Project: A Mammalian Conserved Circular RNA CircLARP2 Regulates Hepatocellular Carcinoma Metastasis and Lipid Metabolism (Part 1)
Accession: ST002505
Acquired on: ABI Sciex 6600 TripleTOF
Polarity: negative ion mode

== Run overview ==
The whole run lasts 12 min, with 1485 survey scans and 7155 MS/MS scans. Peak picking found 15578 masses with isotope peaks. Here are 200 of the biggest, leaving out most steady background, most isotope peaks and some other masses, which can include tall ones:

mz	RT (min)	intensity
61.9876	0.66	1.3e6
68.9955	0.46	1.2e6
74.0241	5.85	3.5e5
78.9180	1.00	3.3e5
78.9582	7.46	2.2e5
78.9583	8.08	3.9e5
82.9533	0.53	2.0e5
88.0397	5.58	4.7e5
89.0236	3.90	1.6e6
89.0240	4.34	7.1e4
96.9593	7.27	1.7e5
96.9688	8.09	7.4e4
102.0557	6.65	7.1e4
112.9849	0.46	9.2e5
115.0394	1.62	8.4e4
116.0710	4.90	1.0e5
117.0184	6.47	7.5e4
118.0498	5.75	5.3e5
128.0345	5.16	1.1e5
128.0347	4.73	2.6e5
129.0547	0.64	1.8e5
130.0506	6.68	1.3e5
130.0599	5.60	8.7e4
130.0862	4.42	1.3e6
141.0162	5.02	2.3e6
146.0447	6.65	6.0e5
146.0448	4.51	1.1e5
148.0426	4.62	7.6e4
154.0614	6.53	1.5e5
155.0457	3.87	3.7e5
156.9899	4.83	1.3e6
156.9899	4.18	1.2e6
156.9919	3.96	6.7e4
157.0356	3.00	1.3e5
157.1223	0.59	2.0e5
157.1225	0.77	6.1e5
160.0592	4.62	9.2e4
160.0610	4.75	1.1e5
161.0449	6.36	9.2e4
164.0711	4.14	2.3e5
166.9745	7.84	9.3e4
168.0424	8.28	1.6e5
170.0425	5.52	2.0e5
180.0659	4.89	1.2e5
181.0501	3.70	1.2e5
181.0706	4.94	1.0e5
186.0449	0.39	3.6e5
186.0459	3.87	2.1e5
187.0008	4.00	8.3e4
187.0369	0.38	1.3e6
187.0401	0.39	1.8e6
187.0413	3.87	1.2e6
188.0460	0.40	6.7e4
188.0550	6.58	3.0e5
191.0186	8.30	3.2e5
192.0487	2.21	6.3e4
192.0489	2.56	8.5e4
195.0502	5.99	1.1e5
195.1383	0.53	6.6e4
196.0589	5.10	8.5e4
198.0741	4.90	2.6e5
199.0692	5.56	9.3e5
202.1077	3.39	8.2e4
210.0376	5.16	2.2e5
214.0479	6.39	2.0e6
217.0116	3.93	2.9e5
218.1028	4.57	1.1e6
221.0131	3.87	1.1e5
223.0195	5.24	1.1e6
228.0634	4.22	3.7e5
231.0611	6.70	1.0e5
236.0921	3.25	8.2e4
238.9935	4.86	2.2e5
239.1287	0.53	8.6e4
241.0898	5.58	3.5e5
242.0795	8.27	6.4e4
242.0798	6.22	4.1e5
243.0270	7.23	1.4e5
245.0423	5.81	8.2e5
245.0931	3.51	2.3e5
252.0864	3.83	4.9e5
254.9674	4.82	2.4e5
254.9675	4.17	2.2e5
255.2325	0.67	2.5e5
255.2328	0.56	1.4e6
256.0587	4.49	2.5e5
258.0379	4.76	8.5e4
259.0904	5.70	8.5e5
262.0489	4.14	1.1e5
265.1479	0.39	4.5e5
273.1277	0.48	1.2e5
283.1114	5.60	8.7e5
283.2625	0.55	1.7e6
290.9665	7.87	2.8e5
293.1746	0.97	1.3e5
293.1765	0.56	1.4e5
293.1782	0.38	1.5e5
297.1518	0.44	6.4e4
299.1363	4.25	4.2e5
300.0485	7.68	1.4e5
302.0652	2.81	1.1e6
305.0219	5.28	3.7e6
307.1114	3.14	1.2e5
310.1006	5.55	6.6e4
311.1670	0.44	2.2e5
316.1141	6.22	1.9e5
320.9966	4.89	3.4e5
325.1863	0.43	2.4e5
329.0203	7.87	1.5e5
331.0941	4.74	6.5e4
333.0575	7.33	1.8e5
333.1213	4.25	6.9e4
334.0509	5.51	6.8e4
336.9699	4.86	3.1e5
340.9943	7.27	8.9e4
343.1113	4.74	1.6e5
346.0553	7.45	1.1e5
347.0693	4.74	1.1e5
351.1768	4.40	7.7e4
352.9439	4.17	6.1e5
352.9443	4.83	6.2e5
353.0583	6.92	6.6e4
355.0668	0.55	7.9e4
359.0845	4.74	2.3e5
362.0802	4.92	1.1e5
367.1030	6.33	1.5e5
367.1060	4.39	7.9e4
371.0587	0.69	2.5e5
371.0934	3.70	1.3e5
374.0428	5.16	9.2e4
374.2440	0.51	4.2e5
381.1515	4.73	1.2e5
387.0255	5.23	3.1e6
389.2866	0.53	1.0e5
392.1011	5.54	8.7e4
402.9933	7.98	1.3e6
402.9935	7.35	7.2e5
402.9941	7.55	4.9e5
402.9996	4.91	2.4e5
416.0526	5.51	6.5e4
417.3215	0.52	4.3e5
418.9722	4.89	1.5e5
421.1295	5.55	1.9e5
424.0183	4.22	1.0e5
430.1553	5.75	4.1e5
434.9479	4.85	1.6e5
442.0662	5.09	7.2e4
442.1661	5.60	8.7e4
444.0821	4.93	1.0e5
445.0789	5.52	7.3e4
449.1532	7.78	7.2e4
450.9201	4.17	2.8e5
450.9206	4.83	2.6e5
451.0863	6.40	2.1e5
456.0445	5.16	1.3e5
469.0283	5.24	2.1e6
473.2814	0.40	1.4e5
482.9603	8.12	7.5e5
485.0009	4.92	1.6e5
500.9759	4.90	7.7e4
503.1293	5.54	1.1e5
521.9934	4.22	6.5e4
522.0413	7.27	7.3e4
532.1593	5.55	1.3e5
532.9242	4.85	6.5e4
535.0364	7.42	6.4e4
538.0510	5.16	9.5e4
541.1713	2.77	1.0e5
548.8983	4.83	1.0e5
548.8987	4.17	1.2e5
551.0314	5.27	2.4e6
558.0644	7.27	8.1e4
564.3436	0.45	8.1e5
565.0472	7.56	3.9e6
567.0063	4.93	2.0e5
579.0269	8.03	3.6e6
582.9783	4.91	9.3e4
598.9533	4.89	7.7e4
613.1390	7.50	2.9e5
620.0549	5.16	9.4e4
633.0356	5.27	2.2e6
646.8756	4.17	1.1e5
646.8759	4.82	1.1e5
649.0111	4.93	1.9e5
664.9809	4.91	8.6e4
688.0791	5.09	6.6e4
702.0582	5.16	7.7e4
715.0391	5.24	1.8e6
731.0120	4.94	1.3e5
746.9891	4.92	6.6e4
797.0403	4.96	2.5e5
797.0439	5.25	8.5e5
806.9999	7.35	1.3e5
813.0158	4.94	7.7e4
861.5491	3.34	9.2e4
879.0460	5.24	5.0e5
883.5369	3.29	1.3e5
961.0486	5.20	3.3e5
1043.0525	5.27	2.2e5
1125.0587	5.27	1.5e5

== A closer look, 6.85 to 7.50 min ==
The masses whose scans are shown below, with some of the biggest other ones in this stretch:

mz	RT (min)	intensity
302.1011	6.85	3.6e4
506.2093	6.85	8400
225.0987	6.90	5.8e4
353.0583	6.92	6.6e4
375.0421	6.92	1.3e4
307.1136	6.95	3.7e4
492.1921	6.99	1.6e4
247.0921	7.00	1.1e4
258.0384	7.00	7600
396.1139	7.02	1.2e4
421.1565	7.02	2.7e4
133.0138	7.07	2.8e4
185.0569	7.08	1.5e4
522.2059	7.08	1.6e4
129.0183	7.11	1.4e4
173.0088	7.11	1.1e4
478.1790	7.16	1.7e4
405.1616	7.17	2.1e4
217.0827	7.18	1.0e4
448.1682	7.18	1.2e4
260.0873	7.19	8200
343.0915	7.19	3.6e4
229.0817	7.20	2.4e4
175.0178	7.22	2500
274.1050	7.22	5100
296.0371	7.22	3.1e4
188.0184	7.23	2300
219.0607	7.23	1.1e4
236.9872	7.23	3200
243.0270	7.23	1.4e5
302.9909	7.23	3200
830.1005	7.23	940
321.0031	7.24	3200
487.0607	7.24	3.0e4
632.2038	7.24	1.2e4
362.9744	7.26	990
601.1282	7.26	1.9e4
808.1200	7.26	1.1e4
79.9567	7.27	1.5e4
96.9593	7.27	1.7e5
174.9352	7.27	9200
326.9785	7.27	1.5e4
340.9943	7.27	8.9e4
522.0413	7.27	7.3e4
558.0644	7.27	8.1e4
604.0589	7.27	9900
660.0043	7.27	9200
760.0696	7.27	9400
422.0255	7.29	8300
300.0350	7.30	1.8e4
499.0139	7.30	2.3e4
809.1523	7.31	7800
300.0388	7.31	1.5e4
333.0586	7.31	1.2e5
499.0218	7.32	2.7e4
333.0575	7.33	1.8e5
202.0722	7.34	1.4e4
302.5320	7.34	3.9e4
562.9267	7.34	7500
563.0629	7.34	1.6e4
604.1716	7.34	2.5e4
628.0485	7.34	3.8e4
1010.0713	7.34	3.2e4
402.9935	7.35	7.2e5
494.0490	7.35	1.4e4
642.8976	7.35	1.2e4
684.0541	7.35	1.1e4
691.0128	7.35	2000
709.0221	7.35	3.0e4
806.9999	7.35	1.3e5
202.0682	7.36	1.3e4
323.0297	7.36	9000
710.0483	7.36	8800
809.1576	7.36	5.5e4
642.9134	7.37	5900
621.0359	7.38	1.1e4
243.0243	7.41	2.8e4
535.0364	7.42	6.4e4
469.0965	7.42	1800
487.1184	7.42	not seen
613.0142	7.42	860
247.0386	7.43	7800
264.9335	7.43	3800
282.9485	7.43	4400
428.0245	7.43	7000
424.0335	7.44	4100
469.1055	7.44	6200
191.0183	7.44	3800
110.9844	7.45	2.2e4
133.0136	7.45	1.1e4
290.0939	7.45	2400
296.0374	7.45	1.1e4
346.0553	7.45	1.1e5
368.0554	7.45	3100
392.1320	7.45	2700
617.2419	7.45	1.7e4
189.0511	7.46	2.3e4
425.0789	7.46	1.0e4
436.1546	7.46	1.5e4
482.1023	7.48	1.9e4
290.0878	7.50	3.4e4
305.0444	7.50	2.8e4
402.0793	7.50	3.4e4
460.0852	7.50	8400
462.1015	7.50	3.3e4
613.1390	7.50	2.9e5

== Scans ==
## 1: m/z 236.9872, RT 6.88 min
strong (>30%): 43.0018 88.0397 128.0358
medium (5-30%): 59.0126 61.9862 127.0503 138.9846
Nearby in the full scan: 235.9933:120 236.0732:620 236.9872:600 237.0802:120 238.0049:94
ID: Not annotated.

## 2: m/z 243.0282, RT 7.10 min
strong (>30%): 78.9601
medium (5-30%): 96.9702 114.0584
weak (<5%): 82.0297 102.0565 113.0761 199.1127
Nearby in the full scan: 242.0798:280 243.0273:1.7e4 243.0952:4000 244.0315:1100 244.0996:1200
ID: The ion is C6H12O8P-. A better scan would help confirm this.

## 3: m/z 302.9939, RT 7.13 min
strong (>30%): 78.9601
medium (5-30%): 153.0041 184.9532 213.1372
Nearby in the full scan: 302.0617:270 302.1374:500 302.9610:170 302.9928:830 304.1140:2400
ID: Likely inorganic or metal-containing ion.

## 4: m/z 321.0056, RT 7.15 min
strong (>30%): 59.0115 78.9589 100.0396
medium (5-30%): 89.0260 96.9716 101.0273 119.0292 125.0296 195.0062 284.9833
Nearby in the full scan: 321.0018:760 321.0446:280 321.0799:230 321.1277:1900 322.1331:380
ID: Formula candidates: C8H10N4O6PS- 0.09. Precursor loses 2 H2O to 284.9833. Low-mass fragments fit 100.0396 C4H6NO2-.

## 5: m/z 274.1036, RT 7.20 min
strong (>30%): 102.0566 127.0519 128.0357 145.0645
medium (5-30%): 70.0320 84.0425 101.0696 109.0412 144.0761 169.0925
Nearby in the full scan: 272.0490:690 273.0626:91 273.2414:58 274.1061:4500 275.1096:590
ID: The ion is C10H16N3O6-.
Annotated peaks: 128.0357 C5H6NO3-; 127.0519 C5H7N2O2-; 109.0412 C5H5N2O-; 102.0566 C4H8NO2-

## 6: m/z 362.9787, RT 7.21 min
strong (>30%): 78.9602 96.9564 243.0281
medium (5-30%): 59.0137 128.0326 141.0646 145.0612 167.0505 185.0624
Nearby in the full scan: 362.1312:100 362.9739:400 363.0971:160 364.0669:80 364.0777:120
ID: Low-mass fragments fit 145.0612 C5H9N2O3-, 59.0137 C2H3O2-.

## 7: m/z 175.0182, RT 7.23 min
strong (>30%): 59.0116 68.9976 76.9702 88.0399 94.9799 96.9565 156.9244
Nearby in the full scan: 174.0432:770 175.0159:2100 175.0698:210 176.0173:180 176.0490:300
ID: Likely inorganic or metal-containing ion.

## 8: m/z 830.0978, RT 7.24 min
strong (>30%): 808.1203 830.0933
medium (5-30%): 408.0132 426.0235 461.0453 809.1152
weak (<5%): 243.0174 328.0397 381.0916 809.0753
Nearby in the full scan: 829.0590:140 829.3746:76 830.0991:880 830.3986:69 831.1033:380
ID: The ion is C23H36N7NaO17P3S-. Another ion of the same compound would help confirm this. Much of the strong signal is not assigned to this ion.

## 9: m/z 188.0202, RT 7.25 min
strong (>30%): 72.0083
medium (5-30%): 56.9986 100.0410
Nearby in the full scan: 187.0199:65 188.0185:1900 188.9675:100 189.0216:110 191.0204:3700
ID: Ion C6H6NO6-, likely [M-H]- of C6H7NO6; structure open.
Annotated peaks: 100.0410 C4H6NO2- loss of C2O4; 72.0083 C2H2NO2-; 56.9986 C2HO2-
Structure candidates for C6H7NO6 [M-H]-, most likely first: 0.06 5-(carboxymethyl)-2-oxo-1,3-oxazolidine-4-carboxylic acid, O=C(O)CC1OC(=O)NC1C(=O)O; 0.05 azetidine-1,2,4-tricarboxylic acid, O=C(O)C1CC(C(=O)O)N1C(=O)O; 0.04 O=CC(=O)NC(CC(=O)O)C(=O)O (in silico); 0.85 none of these

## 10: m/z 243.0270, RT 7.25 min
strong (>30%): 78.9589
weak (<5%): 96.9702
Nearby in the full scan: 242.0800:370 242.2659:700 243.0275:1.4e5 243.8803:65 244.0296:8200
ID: Ion C6H12O8P-, likely [M-H]- of C6H13O8P; structure open.
Annotated peaks: 78.9589 O3P-
Structure candidates, most likely first: 0.09 beta-fucose 1-phosphate, CC1OC(OP(=O)(O)O)C(O)C(O)C1O as [M-H]-; 0.06 Sorbitol-6-phosphate, O=P(O)(O)OCC(O)C(O)C(O)C(O)CO as [M-H-H2O]-; 0.04 COC1C(COP(=O)(O)O)OC(O)C1O as [M-H]-; 0.04 COC1OC(COP(=O)(O)O)C(O)C1O as [M-H]-; 0.77 none of these

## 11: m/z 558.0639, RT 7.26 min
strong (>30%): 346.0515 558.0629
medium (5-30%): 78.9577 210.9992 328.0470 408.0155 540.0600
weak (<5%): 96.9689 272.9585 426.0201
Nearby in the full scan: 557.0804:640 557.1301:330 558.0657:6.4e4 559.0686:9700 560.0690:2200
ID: [M-H]-, C15H23N5O14P2, Nc1ncnc2c1ncn2C1OC(COP(=O)(O)OP(=O)(O)OCC(O)C(O)C(O)C=O)C(O)C1O, Adenosine 5'-diphosphoribose [level 2] Stereochemistry is not determined.
Annotated peaks: 558.0629 C15H22N5O14P2- precursor; 96.9689 H2O4P- dihydrogen phosphate

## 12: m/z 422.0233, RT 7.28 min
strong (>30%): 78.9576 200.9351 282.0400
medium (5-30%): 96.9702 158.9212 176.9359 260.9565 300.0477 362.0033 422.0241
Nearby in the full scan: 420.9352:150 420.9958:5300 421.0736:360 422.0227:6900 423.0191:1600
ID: The ion is C10H18NO13P2-.
Annotated peaks: 422.0241 C10H18NO13P2- precursor; 362.0033 C8H14NO11P2- loss of C2H4O2; 300.0477 C8H15NO9P-; 260.9565 C4H7O9P2-; 200.9351 C2H3O7P2-; 96.9702 H2O4P-

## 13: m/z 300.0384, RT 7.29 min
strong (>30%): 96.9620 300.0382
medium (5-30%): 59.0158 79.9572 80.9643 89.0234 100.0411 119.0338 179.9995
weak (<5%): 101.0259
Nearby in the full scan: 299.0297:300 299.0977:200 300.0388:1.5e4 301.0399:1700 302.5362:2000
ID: Ion C8H14NO9S-, likely [M-H]- of C8H15NO9S; structure open. Much of the strong signal is not assigned to this ion.

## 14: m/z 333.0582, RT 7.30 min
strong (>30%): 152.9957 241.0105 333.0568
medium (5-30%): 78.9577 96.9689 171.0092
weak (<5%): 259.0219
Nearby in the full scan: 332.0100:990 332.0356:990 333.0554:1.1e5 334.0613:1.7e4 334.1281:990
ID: Ion C9H18O11P-, likely [M-H]- of C9H19O11P; structure open.
Annotated peaks: 333.0568 C9H18O11P- precursor; 241.0105 C6H10O8P- loss of C3H8O3; 152.9957 C3H6O5P-; 96.9689 H2O4P-
Structure candidates for C9H19O11P [M-H]-, most likely first: 0.49 Glycerylphosphoinositol, O=P(O)(OCC(O)CO)OC1C(O)C(O)C(O)C(O)C1O; 0.07 O=P(O)(OCC(O)CO)OC1OC(CO)C(O)C(O)C1O; 0.03 O=P(O)(OC(CO)CO)OC1C(O)C(O)C(O)C(O)C1O (in silico); 0.41 none of these

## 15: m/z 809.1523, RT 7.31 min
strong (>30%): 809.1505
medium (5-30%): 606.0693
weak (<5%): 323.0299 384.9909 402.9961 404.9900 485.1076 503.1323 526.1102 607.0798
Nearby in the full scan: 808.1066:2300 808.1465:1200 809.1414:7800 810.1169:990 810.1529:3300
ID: Ion formula probably C25H39N4O22P2-.

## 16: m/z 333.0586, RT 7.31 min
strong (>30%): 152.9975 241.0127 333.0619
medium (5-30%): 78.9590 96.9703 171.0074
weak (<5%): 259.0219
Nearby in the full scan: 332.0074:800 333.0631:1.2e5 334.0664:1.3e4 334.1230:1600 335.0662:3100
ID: Ion C9H18O11P-, likely [M-H]- of C9H19O11P; structure open.

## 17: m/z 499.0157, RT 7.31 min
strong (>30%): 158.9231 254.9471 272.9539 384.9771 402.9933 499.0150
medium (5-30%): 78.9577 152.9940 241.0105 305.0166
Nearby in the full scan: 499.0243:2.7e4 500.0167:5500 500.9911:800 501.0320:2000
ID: Likely inorganic or metal-containing ion.

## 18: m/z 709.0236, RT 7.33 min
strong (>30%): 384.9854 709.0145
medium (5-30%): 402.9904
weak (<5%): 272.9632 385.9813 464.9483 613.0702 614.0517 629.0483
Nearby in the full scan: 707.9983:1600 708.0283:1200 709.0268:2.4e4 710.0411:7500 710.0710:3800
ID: Ion C18H24N4O20P3-, likely [M-H]- of C18H25N4O20P3; structure open.

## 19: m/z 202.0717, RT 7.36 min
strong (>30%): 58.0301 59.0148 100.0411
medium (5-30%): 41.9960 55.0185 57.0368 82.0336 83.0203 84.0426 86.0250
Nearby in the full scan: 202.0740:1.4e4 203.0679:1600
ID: The ion is C8H12NO5-.
Annotated peaks: 100.0411 C4H6NO2-; 86.0250 C3H4NO2-; 59.0148 C2H3O2-; 58.0301 C2H4NO-; 55.0185 C3H3O-

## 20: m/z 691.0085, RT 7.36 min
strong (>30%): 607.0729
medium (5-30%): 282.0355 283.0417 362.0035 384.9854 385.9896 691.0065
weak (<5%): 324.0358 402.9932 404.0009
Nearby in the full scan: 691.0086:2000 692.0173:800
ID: Ion formula probably C18H22N4O19P3-. Another ion of the same compound would help confirm this. Much of the strong signal is not assigned to this ion.

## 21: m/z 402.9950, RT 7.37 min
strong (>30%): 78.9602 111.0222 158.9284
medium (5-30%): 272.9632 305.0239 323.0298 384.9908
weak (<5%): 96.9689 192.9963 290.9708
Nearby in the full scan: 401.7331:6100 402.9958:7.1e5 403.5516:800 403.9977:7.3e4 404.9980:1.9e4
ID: The ion is C9H13N2O12P2-.

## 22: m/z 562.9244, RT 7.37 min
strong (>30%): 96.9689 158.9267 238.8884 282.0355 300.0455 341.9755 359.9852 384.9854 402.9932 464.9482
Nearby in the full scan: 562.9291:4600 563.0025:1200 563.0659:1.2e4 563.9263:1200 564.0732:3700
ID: Precursor loses H3PO4 to 464.9482. The spectrum may be mixed.

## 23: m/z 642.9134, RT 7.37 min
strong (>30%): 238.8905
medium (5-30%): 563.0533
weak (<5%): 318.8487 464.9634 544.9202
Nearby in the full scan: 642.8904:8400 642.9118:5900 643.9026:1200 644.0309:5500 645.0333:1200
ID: Likely inorganic or metal-containing ion. The spectrum may be mixed.

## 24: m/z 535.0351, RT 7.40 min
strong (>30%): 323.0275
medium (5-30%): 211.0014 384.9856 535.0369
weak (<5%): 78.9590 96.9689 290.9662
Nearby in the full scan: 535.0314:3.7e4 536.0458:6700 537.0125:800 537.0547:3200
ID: The ion is C14H21N2O16P2-.
Annotated peaks: 535.0369 C14H21N2O16P2- precursor; 384.9856 C9H11N2O11P2-; 211.0014 C5H8O7P-; 78.9590 O3P-

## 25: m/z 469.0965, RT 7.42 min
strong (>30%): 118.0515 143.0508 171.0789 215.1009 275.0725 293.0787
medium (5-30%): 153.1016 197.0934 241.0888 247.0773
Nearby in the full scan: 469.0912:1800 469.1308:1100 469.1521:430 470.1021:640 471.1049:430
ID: Low-mass fragments fit 118.0515 C4H8NO3-.

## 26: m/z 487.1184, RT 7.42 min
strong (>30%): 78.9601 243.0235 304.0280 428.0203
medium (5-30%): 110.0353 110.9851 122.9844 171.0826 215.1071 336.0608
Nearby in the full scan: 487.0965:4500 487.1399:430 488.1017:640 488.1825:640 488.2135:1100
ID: Low-mass fragments fit 110.0353 C4H4N3O-.

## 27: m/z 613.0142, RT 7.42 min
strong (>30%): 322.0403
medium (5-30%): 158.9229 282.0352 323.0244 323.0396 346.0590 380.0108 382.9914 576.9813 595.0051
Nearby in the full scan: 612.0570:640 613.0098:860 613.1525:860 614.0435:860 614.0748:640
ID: Formula candidates: C18H12F3N4O17- 0.50; C21H11F2N4O16- 0.50. Precursor loses H2O to 595.0051.

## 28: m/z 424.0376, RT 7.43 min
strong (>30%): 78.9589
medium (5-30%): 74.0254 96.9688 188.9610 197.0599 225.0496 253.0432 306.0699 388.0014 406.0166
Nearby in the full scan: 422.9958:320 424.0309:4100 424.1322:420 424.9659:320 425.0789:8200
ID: Formula candidates: C17H15ClN3O6S- 0.09. Low-mass fragments fit 74.0254 C2H4NO2-.

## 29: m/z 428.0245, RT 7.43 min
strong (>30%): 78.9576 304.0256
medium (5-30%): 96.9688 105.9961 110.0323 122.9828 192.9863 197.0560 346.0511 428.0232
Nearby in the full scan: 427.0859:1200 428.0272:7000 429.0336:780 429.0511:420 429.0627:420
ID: Ion C11H16N3O11P2-, likely [M-H]- of C11H17N3O11P2; structure open. A better scan would help confirm this.
Annotated peaks: 428.0232 C11H16N3O11P2- precursor; 304.0256 C9H12N3O5P2-; 197.0560 C8H9N2O4-; 192.9863 C4H3NO8-•; 96.9688 H2O4P-
Structure candidates for C11H17N3O11P2 [M-H]-, most likely first: 0.18 C=COP(=O)(O)OP(=O)(O)OCC1OC(n2ccc(N)nc2=O)C(O)C1O (in silico); 0.82 none of these

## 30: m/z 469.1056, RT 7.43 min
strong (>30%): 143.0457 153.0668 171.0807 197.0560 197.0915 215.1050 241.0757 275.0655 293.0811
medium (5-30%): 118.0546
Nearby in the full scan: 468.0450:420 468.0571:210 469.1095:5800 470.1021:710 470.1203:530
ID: Low-mass fragments fit 143.0457 C5H7N2O3-.

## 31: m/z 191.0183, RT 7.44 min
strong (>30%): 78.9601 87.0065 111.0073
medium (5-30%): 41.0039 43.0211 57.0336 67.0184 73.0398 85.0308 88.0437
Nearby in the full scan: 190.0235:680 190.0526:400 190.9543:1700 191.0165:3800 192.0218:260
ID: Likely Citric acid, O=C(O)CC(O)(CC(=O)O)C(=O)O (C6H8O7, [M-H]-). Much of the strong signal is not assigned to this ion.

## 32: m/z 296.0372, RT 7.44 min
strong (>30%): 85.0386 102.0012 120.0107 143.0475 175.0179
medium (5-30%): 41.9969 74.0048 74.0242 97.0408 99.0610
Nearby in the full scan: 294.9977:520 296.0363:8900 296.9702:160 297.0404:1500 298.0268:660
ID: Low-mass fragments fit 74.0242 C2H4NO2-.

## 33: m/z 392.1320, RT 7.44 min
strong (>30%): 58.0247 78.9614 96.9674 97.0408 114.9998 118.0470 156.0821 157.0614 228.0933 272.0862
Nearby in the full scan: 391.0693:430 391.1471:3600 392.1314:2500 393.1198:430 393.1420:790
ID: Low-mass fragments fit 157.0614 C6H9N2O3-, 156.0821 C11H10N-, 97.0408 C4H5N2O-.

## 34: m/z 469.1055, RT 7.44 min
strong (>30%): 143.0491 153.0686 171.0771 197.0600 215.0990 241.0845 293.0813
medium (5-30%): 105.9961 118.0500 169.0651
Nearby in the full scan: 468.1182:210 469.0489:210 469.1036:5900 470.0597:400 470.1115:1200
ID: Low-mass fragments fit 118.0500 C4H8NO3-.

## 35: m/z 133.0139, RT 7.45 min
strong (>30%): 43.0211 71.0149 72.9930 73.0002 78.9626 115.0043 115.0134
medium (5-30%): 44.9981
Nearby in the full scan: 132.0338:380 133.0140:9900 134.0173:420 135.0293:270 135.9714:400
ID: The ion is C4H5O5-. A better scan would help confirm this.

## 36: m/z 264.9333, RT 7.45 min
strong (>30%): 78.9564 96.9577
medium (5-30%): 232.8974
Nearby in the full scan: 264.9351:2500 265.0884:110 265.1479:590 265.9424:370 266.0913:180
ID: Likely inorganic or metal-containing ion.

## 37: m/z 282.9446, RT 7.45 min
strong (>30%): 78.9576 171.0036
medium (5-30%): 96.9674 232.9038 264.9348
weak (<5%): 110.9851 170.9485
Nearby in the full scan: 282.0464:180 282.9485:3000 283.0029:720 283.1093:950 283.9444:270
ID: Likely inorganic or metal-containing ion.

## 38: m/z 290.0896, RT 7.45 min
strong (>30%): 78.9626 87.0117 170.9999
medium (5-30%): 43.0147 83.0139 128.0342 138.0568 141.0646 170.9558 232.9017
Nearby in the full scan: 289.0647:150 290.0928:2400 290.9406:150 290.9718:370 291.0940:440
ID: Ion formula probably C11H16NO8-. A better scan would help confirm this. Much of the strong signal is not assigned to this ion.

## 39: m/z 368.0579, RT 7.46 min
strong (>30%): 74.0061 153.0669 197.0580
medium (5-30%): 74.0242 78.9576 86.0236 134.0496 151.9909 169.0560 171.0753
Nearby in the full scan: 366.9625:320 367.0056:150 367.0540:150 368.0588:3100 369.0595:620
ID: Low-mass fragments fit 86.0236 C3H4NO2-, 74.0242 C2H4NO2-. Commonly read as 74.0242 (glycinate), though other structures fit.

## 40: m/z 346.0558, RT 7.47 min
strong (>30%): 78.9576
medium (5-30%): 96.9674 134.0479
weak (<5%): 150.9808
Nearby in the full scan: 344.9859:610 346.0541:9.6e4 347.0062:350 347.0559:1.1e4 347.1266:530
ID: Ion formula probably C10H13N5O7P-. A better scan would help confirm this.

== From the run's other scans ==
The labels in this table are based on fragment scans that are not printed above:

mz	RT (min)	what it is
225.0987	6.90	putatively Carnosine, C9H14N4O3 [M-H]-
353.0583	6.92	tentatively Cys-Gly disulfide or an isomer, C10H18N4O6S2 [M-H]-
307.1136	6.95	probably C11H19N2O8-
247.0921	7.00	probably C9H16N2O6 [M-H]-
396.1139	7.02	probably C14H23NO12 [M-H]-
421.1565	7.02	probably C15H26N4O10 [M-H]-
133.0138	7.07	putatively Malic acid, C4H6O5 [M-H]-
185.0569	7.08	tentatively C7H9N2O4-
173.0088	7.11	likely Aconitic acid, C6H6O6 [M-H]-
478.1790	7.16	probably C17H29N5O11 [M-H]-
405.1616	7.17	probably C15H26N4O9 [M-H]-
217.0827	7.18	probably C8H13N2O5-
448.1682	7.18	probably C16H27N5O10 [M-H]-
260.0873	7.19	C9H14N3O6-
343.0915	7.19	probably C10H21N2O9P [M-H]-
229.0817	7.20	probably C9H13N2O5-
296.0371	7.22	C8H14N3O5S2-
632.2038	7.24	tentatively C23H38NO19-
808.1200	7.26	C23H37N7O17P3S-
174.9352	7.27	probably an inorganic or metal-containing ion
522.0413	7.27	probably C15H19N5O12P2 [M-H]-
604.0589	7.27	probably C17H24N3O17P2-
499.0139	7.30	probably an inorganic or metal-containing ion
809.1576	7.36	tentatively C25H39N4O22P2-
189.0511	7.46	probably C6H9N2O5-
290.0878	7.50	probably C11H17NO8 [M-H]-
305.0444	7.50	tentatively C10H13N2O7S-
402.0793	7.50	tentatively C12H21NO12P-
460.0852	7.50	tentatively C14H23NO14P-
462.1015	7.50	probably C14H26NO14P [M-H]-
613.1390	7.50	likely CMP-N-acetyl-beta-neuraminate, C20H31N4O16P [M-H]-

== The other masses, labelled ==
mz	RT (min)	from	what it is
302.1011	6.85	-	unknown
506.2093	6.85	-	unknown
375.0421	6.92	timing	probably [M+Na-2H]- of the molecule that gives 353.0583 (tentatively Cys-Gly disulfide or an isomer)
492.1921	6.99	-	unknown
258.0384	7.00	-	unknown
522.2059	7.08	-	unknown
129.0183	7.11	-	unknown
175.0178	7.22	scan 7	probably an inorganic or metal-containing ion
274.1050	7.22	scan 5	C10H16N3O6-
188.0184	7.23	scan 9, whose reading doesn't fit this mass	unknown
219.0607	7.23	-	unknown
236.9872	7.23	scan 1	unknown
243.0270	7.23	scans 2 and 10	probably C6H13O8P [M-H]-
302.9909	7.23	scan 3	probably an inorganic or metal-containing ion
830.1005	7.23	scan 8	probably C23H36N7NaO17P3S- (the spectrum may be mixed)
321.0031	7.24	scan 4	unknown
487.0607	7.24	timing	probably [2M-H]- of the molecule that gives 243.0270 (C6H13O8P)
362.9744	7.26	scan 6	unknown
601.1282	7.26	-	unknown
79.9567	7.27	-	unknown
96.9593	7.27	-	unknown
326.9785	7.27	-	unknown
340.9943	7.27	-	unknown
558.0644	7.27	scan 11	putatively Adenosine 5'-diphosphoribose, C15H23N5O14P2 [M-H]-
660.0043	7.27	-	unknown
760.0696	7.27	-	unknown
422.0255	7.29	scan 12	C10H18NO13P2-
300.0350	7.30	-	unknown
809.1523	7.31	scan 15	tentatively C25H39N4O22P2-
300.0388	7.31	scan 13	probably C8H15NO9S [M-H]- (the spectrum may be mixed)
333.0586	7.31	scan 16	probably C9H19O11P [M-H]-
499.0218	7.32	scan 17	probably an inorganic or metal-containing ion
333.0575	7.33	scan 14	probably C9H19O11P [M-H]-
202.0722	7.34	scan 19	C8H12NO5-
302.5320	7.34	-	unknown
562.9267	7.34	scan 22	unknown
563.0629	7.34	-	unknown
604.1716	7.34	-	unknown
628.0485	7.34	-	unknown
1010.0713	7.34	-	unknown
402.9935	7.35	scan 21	probably C9H13N2O12P2-
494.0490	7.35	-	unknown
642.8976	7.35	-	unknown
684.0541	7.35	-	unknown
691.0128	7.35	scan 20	tentatively C18H22N4O19P3- (the spectrum may be mixed)
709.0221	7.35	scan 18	probably C18H25N4O20P3 [M-H]-
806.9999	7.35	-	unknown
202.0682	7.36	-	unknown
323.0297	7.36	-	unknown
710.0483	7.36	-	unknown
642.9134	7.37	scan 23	probably an inorganic or metal-containing ion
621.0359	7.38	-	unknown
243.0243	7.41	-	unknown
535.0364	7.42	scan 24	C14H21N2O16P2-
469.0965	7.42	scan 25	unknown
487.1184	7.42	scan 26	unknown
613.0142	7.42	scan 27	unknown
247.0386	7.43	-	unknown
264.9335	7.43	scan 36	probably an inorganic or metal-containing ion
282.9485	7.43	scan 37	probably an inorganic or metal-containing ion
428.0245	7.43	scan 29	probably C11H17N3O11P2 [M-H]-
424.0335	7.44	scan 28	unknown
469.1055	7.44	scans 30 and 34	unknown
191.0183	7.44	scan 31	likely Citric acid, C6H8O7 [M-H]- (the spectrum may be mixed)
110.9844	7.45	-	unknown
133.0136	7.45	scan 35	probably C4H5O5-
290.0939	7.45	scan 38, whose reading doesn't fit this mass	unknown
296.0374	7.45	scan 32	unknown
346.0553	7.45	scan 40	tentatively C10H13N5O7P-
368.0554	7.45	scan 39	unknown
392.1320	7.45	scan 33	unknown
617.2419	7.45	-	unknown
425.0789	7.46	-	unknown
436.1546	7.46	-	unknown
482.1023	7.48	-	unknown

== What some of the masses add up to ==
- At 6.92 min, 2 masses probably come from one molecule, tentatively Cys-Gly disulfide or an isomer (C10H18N4O6S2): 353.0583 [M-H]- and 375.0421 [M+Na-2H]-.
- At 7.23 min, 2 masses probably come from one molecule, C6H13O8P: 243.0270 [M-H]- and 487.0607 [2M-H]-.